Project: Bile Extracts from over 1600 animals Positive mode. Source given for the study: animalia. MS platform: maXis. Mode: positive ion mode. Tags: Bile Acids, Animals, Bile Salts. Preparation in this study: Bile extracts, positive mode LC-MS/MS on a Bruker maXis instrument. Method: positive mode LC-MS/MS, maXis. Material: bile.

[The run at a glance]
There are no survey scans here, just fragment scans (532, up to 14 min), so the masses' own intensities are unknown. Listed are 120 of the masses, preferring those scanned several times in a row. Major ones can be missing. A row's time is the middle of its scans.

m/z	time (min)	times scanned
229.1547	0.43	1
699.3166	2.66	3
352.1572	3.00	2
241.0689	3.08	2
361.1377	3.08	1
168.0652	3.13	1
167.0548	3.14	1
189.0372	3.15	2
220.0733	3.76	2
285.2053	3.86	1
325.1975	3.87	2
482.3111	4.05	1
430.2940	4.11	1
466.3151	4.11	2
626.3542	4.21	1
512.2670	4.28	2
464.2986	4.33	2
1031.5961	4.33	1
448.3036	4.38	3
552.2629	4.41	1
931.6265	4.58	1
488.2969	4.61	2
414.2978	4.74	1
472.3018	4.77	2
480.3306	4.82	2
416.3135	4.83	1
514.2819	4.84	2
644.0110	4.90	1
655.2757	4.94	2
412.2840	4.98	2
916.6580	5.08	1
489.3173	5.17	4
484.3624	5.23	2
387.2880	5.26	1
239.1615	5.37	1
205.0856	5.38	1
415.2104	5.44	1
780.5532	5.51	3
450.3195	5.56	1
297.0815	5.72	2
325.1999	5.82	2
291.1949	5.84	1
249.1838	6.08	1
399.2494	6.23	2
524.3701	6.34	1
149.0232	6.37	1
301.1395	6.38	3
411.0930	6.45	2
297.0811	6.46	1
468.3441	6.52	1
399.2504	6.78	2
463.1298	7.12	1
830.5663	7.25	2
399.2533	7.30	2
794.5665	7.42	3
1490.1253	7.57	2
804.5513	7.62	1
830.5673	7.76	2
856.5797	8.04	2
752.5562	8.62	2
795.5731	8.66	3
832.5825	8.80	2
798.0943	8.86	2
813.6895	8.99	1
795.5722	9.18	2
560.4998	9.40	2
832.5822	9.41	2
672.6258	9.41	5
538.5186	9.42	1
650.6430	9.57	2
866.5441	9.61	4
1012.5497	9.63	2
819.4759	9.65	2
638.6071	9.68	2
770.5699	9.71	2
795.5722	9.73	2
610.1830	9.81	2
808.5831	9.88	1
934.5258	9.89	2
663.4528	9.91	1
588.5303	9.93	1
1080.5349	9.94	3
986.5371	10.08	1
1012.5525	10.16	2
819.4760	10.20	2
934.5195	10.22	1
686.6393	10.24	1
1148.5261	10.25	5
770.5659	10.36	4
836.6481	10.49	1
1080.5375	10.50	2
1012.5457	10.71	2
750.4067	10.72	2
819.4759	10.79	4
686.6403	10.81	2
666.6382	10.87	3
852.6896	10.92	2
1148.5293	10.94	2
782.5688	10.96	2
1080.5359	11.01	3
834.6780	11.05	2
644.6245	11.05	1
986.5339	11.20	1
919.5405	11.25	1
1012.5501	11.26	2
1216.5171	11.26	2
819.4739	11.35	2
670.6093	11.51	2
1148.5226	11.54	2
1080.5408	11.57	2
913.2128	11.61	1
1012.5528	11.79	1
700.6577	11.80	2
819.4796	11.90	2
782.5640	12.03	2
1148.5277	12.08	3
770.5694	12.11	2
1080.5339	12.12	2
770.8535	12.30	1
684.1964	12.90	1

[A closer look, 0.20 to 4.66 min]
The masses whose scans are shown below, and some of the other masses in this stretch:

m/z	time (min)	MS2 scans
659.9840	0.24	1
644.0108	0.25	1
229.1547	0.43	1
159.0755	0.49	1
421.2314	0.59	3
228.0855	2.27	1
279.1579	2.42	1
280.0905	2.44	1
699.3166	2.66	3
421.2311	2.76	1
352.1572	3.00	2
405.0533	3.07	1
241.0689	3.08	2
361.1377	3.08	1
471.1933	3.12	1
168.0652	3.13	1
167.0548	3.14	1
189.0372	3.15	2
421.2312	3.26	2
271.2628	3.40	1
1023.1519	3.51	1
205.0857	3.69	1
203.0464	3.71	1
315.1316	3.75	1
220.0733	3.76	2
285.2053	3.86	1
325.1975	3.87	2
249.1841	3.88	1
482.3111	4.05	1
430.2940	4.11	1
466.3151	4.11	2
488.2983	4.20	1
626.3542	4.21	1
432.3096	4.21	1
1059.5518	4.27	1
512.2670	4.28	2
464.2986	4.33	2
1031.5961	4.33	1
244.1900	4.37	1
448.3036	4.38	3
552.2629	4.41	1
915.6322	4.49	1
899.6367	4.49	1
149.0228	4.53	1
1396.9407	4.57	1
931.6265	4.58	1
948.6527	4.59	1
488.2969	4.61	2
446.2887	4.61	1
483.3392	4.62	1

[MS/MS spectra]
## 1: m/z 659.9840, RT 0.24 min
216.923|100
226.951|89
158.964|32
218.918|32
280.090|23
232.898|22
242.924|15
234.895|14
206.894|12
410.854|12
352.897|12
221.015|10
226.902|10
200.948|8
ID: Reads as inorganic or metal-containing ion. This scan alone may not settle the call. Confidence 0.78.

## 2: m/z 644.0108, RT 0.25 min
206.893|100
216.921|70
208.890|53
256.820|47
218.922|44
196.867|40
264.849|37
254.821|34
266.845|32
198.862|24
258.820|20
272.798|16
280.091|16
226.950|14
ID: Reads as inorganic or metal-containing ion. Confidence 0.80.

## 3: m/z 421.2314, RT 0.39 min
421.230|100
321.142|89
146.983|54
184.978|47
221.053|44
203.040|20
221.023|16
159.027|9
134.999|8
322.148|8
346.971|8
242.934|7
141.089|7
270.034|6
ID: Tentatively Tri(butoxyethyl)phosphate, CCCCOCCOP(=O)(OCCOCCCC)OCCOCCCC (C18H39O7P, [M+Na]+). Confidence 0.58. Class: Organic phosphoric acids and derivatives.
Ranked candidates for C18H39O7P [M+Na]+:
  Tri(butoxyethyl)phosphate, CCCCOCCOP(=O)(OCCOCCCC)OCCOCCCC, p=0.65
  other, p=0.35
Fragment ions:
  m/z 141.089 C8H13O2+
  m/z 221.053 C6H15NaO5P+
  m/z 321.142 C12H27NaO6P+
  m/z 421.230 precursor

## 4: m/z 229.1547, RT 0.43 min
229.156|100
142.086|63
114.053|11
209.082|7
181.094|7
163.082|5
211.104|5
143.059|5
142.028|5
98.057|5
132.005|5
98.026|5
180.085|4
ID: Tentatively Tmap, CC(C(=O)N1CCCC1C(=O)[O-])[N+](C)(C)C (C11H21N2O3, [M]+). This scan alone may not settle the call. Confidence 0.63.
Ranked candidates for C11H20N2O3 [M]+:
  Tmap, CC(C(=O)N1CCCC1C(=O)[O-])[N+](C)(C)C, p=0.63
  other, p=0.37
Fragment ions:
  m/z 114.053 C5H8NO2+
  m/z 142.086 C7H12NO2+ (loss of C4H9NO)
  m/z 229.156 precursor

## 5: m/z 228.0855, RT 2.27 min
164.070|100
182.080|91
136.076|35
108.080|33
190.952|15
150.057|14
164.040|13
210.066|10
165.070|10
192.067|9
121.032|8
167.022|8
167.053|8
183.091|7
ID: Ion formula C10H14NO5+; adduct and structure open. Confidence 0.95.
Fragment ions:
  m/z 108.080 C7H10N+
  m/z 136.076 C8H10NO+ (loss of C2H4O4)
  m/z 164.070 C9H10NO2+ (loss of CH2O2 + H2O)
  m/z 182.080 C9H12NO3+ (loss of CH2O2)

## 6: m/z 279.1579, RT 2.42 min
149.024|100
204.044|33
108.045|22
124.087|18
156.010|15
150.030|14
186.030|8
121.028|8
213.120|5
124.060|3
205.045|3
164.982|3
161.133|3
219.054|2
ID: Ion C16H23O4+, likely [M+H]+ of C16H22O4; structure open. Confidence 0.84. Class: Benzene and substituted derivatives.
Ranked candidates for C16H22O4 [M+H]+:
  Dibutyl phthalate, CCCCOC(=O)c1ccccc1C(=O)OCCCC, p=0.23
  Diisobutyl phthalate, CC(C)COC(=O)c1ccccc1C(=O)OCC(C)C, p=0.05
  other, p=0.72
Fragment ions:
  m/z 121.028 C7H5O2+
  m/z 149.024 C8H5O3+

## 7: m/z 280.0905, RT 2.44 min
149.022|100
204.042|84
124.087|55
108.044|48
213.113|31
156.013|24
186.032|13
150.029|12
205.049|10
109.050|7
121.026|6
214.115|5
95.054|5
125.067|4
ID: Formula candidates: C8H20NNaO6P+, score 0.31; C12H14N3O5+, score 0.21.

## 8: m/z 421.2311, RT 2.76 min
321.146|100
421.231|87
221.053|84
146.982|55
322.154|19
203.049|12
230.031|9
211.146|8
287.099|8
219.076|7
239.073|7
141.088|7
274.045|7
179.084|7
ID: Tentatively Tri(butoxyethyl)phosphate, CCCCOCCOP(=O)(OCCOCCCC)OCCOCCCC (C18H39O7P, [M+Na]+). Confidence 0.58. Class: Organic phosphoric acids and derivatives.
Ranked candidates for C18H39O7P [M+Na]+:
  Tri(butoxyethyl)phosphate, CCCCOCCOP(=O)(OCCOCCCC)OCCOCCCC, p=0.63
  other, p=0.37
Fragment ions:
  m/z 141.088 C6H14NaO2+
  m/z 221.053 C6H15NaO5P+
  m/z 421.231 precursor

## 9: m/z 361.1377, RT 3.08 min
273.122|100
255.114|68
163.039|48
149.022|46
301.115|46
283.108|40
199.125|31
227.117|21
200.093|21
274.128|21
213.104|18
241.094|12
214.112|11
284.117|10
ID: Ion C18H21N2O6+, likely [M+H]+ of C18H20N2O6; structure open. Confidence 0.83.
Fragment ions:
  m/z 149.022 C8H5O3+
  m/z 163.039 C9H7O3+
  m/z 227.117 C14H15N2O+
  m/z 255.114 C15H15N2O2+
  m/z 273.122 C15H17N2O3+ (loss of C3H4O3)
  m/z 283.108 C16H15N2O3+ (loss of C2H6O3)
  m/z 301.115 C16H17N2O4+ (loss of C2H4O2)

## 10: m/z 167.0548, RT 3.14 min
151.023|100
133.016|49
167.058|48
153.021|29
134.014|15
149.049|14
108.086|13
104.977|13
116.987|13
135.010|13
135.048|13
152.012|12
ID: Best ion formula, uncertain: C5H11O6+. This scan alone may not settle the call. Some main peaks are unassigned, so the spectrum may be mixed.

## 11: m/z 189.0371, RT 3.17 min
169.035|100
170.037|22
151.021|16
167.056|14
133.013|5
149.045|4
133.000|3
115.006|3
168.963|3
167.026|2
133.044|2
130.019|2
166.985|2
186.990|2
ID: Best ion formula, uncertain: C5H10NaO6+. Another ion of the same compound would help confirm this. Some main peaks are unassigned, so the spectrum may be mixed.

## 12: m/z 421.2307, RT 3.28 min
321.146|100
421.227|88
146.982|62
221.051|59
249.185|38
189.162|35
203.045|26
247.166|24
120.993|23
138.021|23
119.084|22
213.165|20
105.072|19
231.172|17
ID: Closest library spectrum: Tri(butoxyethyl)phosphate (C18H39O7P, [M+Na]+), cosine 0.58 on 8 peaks; too weak to name it.

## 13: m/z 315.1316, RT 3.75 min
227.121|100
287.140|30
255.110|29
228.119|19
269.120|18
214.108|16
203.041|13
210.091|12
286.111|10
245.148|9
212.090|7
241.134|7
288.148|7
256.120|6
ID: Best ion formula, uncertain: C17H19N2O4+. This scan alone may not settle the call. Some main peaks are unassigned, so the spectrum may be mixed.

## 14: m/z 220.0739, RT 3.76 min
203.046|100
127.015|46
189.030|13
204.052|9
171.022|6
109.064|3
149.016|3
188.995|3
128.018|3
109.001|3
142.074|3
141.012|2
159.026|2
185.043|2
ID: Formula candidates: C7H14N3O3S+, score 0.78. If right, neutral C7H13N3O3S, [M+H]+. Under C7H14N3O3S+: peaks explained: 203.046 C7H11N2O3S+, 171.022 C6H7N2O2S+. Precursor loses NH3 to 203.046.

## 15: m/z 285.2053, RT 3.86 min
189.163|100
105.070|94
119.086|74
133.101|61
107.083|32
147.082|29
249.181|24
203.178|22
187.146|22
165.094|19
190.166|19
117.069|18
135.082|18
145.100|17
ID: Best ion formula, uncertain: C16H29O4+. Confidence 0.89.
Fragment ions:
  m/z 105.070 C8H9+
  m/z 117.069 C9H9+
  m/z 119.086 C9H11+
  m/z 133.101 C10H13+
  m/z 145.100 C11H13+
  m/z 187.146 C14H19+
  m/z 189.163 C14H21+
  m/z 203.178 C15H23+

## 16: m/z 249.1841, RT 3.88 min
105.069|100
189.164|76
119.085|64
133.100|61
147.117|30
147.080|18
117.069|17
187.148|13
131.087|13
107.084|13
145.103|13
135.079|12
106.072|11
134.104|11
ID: Ion formula C16H25O2+; adduct and structure open. Confidence 1.00.
Fragment ions:
  m/z 105.069 C8H9+
  m/z 107.084 C8H11+
  m/z 117.069 C9H9+
  m/z 119.085 C9H11+
  m/z 133.100 C10H13+
  m/z 135.079 C9H11O+
  m/z 147.080 C10H11O+
  m/z 147.117 C11H15+
  m/z 187.148 C14H19+ (loss of C2H6O2)
  m/z 189.164 C14H21+ (loss of C2H4O2)

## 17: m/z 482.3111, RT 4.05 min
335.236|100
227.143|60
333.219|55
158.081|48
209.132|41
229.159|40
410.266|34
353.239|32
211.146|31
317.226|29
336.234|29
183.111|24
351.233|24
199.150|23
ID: Best ion formula, uncertain: C26H44NO7+. Another ion of the same compound would help confirm this. Confidence 0.78.
Fragment ions:
  m/z 158.081 C7H12NO3+
  m/z 209.132 C16H17+
  m/z 211.146 C16H19+
  m/z 227.143 C16H19O+
  m/z 229.159 C16H21O+
  m/z 317.226 C24H29+
  m/z 333.219 C24H29O+
  m/z 335.236 C24H31O+
  m/z 336.234 C23H30NO+
  m/z 351.233 C24H31O2+
  m/z 410.266 C26H36NO3+

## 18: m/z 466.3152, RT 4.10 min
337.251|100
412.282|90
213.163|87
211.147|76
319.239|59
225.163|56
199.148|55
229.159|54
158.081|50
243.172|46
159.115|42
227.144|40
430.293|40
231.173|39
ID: [M+H]+, C26H43NO6, CC(CCC(=O)NCC(=O)O)C1CCC2C3C(O)CC4CC(O)CCC4(C)C3CC(O)C12C, glycocholic acid [level 2] The isomer glycohyocholic acid (CC(CCC(=O)NCC(=O)O)C1CCC2C3C(O)C(O)C4CC(O)CCC4(C)C3CCC12C) fits about as well. Class: Lipids and lipid-like molecules > Steroids and steroid derivatives.
Fragment ions:
  m/z 158.081 C7H12NO3+
  m/z 159.115 C12H15+
  m/z 199.148 C15H19+
  m/z 211.147 C16H19+
  m/z 213.163 C16H21+
  m/z 225.163 C17H21+
  m/z 227.144 C16H19O+
  m/z 229.159 C16H21O+
  m/z 243.172 C17H23O+
  m/z 319.239 C24H31+
  m/z 337.251 C24H33O+
  m/z 412.282 C26H38NO3+ (loss of 3 H2O)

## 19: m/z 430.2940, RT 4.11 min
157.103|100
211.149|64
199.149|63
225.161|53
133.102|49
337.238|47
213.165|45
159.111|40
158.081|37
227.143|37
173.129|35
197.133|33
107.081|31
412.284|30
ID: Appears at about the same time as scan 18, and together they fit one molecule, C26H43NO6, as [M+H]+ there and [M+H-2H2O]+ here. That would make the ion C26H40NO4+.

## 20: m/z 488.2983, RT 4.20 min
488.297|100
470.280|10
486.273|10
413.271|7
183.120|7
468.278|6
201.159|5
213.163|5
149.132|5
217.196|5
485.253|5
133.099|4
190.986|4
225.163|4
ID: Ion formula C26H43NNaO6+; adduct and structure open. This scan alone may not settle the call.

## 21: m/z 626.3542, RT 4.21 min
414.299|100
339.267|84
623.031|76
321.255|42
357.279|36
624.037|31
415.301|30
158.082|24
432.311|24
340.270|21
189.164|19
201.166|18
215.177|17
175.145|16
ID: Ion C32H52NO11+, likely [M+H]+ of C32H51NO11; structure open. Confidence 0.93. Class: Steroids and steroid derivatives.
Ranked candidates for C32H51NO11 [M+H]+:
  Glycochenodeoxycholic acid 3-glucuronide, CC(CCC(=O)NCC(=O)O)C1CCC2C3C(O)CC4CC(OC5OC(C(=O)O)C(O)C(O)C5O)CCC4(C)C3CCC12C, p=0.23
  CC(CCC(=O)NCC(=O)O)C1CCC2C3CCC4CC(OC5OC(C(=O)O)C(O)C(O)C5O)CCC4(C)C3CC(O)C12C (in silico), p=0.08
  other, p=0.69
Fragment ions:
  m/z 158.082 C7H12NO3+
  m/z 189.164 C14H21+
  m/z 321.255 C24H33+
  m/z 339.267 C24H35O+
  m/z 357.279 C24H37O2+
  m/z 414.299 C26H40NO3+
  m/z 432.311 C26H42NO4+

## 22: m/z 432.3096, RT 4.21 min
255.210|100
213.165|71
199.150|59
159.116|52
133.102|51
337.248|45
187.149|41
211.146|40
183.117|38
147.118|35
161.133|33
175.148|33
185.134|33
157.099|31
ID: Ion formula C26H42NO4+; adduct and structure open.

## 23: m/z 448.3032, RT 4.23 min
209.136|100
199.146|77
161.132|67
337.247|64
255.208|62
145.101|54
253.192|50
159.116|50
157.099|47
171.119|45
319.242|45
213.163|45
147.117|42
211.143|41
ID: Ion formula C26H42NO5+; adduct and structure open. Confidence 1.00. Class: Steroids and steroid derivatives.
Fragment ions:
  m/z 145.101 C11H13+
  m/z 147.117 C11H15+
  m/z 157.099 C12H13+
  m/z 159.116 C12H15+
  m/z 161.132 C12H17+
  m/z 199.146 C15H19+
  m/z 213.163 C16H21+
  m/z 255.208 C19H27+
  m/z 319.242 C24H31+

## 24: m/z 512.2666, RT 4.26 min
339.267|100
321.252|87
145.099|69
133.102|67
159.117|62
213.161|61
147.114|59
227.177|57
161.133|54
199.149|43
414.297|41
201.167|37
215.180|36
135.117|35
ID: Best ion formula, uncertain: C26H42NO7S+. Confidence 0.67. Class: Steroids and steroid derivatives.
Ranked candidates for C26H41NO7S [M+H]+:
  CC(CCC(=O)NCC(=O)O)C1CCC2C3CC=C4CC(OS(=O)(=O)O)CCC4(C)C3CCC12C, p=0.13
  other, p=0.87
Fragment ions:
  m/z 133.102 C10H13+
  m/z 135.117 C10H15+
  m/z 145.099 C11H13+
  m/z 159.117 C12H15+
  m/z 161.133 C12H17+
  m/z 199.149 C15H19+
  m/z 201.167 C12H25S+
  m/z 213.161 C16H21+
  m/z 215.180 C16H23+
  m/z 227.177 C17H23+
  m/z 339.267 C24H35O+
  m/z 414.297 C26H40NO3+ (loss of H2O4S)

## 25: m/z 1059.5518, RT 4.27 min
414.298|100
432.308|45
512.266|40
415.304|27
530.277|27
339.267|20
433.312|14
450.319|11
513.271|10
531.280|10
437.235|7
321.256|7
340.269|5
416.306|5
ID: Best ion formula, uncertain: C52H87N2O16S2+. Confidence 0.87. Class: Steroids and steroid derivatives.
Fragment ions:
  m/z 339.267 C24H35O+
  m/z 414.298 C26H40NO3+
  m/z 432.308 C26H42NO4+

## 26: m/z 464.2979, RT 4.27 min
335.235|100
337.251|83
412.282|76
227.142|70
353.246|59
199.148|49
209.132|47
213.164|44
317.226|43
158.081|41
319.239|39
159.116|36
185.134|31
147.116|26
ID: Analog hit: glycocholic acid | CC(CCC(=O)NCC(=O)O)C1CCC2C3C(O)CC4CC(O)CCC4(C)C3CC(O)C12C | [M+H-H2O]+ | delta +15.9949 | +O. Ion formula C26H42NO6+. The formula is firmer than the structure.
Fragment ions:
  m/z 147.116 C11H15+
  m/z 158.081 C7H12NO3+
  m/z 159.116 C12H15+
  m/z 199.148 C15H19+
  m/z 209.132 C16H17+
  m/z 213.164 C16H21+
  m/z 227.142 C16H19O+
  m/z 319.239 C24H31+
  m/z 335.235 C24H31O+
  m/z 337.251 C24H33O+
  m/z 353.246 C24H33O2+

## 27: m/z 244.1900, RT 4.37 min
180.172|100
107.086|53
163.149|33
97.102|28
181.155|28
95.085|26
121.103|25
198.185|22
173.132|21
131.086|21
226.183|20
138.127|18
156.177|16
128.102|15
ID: Ion formula C13H26NO3+; adduct and structure open.

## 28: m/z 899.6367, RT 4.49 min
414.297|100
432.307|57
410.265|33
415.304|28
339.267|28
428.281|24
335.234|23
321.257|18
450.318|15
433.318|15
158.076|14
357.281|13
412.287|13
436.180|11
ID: Ion formula C52H87N2O10+; adduct and structure open. Confidence 1.00. Class: Steroids and steroid derivatives.
Fragment ions:
  m/z 321.257 C24H33+
  m/z 339.267 C24H35O+
  m/z 412.287 C19H42NO8+
  m/z 414.297 C26H40NO3+
  m/z 415.304 C23H43O6+
  m/z 450.318 C26H44NO5+

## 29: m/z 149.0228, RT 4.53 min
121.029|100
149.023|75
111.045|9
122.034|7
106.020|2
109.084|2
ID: Ion formula C8H5O3+; adduct and structure open. Confidence 1.00.
Fragment ions:
  m/z 121.029 C7H5O2+ (loss of CO)
  m/z 149.023 precursor

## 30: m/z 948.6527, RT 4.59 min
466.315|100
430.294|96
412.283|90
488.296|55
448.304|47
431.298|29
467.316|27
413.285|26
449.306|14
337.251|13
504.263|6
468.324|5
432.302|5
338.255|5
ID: Best ion formula, uncertain: C52H90N3O12+. Another ion of the same compound would help confirm this. Confidence 0.70.
Fragment ions:
  m/z 337.251 C24H33O+
  m/z 430.294 C26H40NO4+
  m/z 448.304 C26H42NO5+
  m/z 466.315 C26H44NO6+

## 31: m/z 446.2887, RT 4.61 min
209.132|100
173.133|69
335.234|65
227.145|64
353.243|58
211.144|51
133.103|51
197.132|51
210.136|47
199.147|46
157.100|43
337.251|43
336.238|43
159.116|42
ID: Ion formula C26H40NO5+; adduct and structure open. Confidence 0.92. Class: Steroids and steroid derivatives.
Fragment ions:
  m/z 157.100 C12H13+
  m/z 159.116 C12H15+
  m/z 173.133 C13H17+
  m/z 197.132 C15H17+
  m/z 199.147 C15H19+
  m/z 209.132 C16H17+
  m/z 335.234 C24H31O+
  m/z 337.251 C24H33O+
  m/z 353.243 C24H33O2+ (loss of C2H7NO3)

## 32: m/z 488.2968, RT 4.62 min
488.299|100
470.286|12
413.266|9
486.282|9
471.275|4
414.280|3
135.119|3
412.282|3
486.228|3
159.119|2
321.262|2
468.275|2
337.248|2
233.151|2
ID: Likely glycocholic acid, CC(CCC(=O)NCC(=O)O)C1CCC2C3C(O)CC4CC(O)CCC4(C)C3CC(O)C12C or a close isomer (C26H43NO6, [M+Na]+).

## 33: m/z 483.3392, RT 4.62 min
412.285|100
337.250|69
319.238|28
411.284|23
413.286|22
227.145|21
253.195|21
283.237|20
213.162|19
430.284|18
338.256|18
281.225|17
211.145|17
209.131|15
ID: Appears at about the same time as scan 32, and together they fit one molecule, C26H43NO6, as [M+Na]+ there and [M+NH4]+ here. Likely glycocholic acid, CC(CCC(=O)NCC(=O)O)C1CCC2C3C(O)CC4CC(O)CCC4(C)C3CC(O)C12C or a close isomer (C26H43NO6, [M+NH4]+). Confidence 0.89. Class: Steroids and steroid derivatives.
Ranked candidates for C26H43NO6 [M+NH4]+:
  glycocholic acid, CC(CCC(=O)NCC(=O)O)C1CCC2C3C(O)CC4CC(O)CCC4(C)C3CC(O)C12C, p=0.12
  CC(CCC(=O)NCOC=O)C1CCC2C3C(O)CC4CC(O)CCC4(C)C3CC(O)C12C, p=0.06
  CC(CCC(=O)NCC(=O)O)C1CCC2C3CC(O)C4CC(O)CCC4(C)C3CC(O)C12C, p=0.06
  other, p=0.76
Fragment ions:
  m/z 209.131 C16H17+
  m/z 211.145 C11H19N2O2+
  m/z 213.162 C16H21+
  m/z 253.195 C19H25+
  m/z 283.237 C16H31N2O2+
  m/z 319.238 C19H31N2O2+
  m/z 411.284 C22H39N2O5+ (loss of C4H8O)
  m/z 412.285 C26H38NO3+

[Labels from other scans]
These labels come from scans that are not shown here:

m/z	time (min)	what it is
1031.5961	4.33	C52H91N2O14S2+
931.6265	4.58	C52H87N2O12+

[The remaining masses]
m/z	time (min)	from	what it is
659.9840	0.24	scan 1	probably an inorganic or metal-containing ion
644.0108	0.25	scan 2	probably an inorganic or metal-containing ion
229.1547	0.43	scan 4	tentatively Tmap, C11H21N2O3 [M]+
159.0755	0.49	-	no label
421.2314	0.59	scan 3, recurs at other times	tentatively Tri(butoxyethyl)phosphate, C18H39O7P [M+Na]+, usually a lab contaminant (perhaps background, or a peak's tail)
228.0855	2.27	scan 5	C10H14NO5+
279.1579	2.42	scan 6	probably C16H22O4 [M+H]+
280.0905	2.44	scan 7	no label
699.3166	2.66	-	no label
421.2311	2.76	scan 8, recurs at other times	tentatively Tri(butoxyethyl)phosphate, C18H39O7P [M+Na]+, usually a lab contaminant (perhaps background, or a peak's tail)
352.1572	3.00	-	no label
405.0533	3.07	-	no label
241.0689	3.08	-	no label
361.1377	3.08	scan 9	probably C18H20N2O6 [M+H]+
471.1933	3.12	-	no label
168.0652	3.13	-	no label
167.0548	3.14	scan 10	tentatively C5H11O6+ (the spectrum may be mixed)
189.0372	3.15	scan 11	tentatively C5H10NaO6+ (the spectrum may be mixed)
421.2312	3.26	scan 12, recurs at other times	no label (perhaps background, or a peak's tail)
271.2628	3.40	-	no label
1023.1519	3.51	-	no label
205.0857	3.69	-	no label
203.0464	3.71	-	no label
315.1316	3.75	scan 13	tentatively C17H19N2O4+ (the spectrum may be mixed)
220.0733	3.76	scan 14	no label
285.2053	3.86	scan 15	tentatively C16H29O4+
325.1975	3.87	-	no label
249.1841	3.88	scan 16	C16H25O2+
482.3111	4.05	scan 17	tentatively C26H44NO7+
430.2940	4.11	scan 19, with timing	probably [M+H-2H2O]+ of the molecule that gives 466.3151 (putatively glycocholic acid or an isomer)
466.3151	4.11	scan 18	putatively glycocholic acid or an isomer, C26H43NO6 [M+H]+
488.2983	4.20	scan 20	probably C26H43NNaO6+
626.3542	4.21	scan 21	probably C32H51NO11 [M+H]+
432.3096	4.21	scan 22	probably C26H42NO4+
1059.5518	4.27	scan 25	tentatively C52H87N2O16S2+
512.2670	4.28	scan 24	tentatively C26H42NO7S+
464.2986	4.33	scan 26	C26H42NO6+
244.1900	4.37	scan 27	probably C13H26NO3+
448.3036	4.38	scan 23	C26H42NO5+
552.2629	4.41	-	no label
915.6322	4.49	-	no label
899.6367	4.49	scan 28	C52H87N2O10+
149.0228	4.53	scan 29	C8H5O3+
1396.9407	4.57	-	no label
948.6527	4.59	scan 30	tentatively C52H90N3O12+
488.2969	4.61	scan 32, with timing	probably [M+Na]+ of the molecule that gives 483.3392 (likely glycocholic acid or an isomer)
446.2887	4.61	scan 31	C26H40NO5+
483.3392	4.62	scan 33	likely glycocholic acid or an isomer, C26H43NO6 [M+NH4]+

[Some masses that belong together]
- At 4.11 min, 2 masses probably come from one molecule, putatively glycocholic acid or an isomer (C26H43NO6): 466.3151 [M+H]+ and 430.2940 [M+H-2H2O]+.
- At 4.62 min, 2 masses probably come from one molecule, likely glycocholic acid or an isomer (C26H43NO6): 483.3392 [M+NH4]+ and 488.2969 [M+Na]+.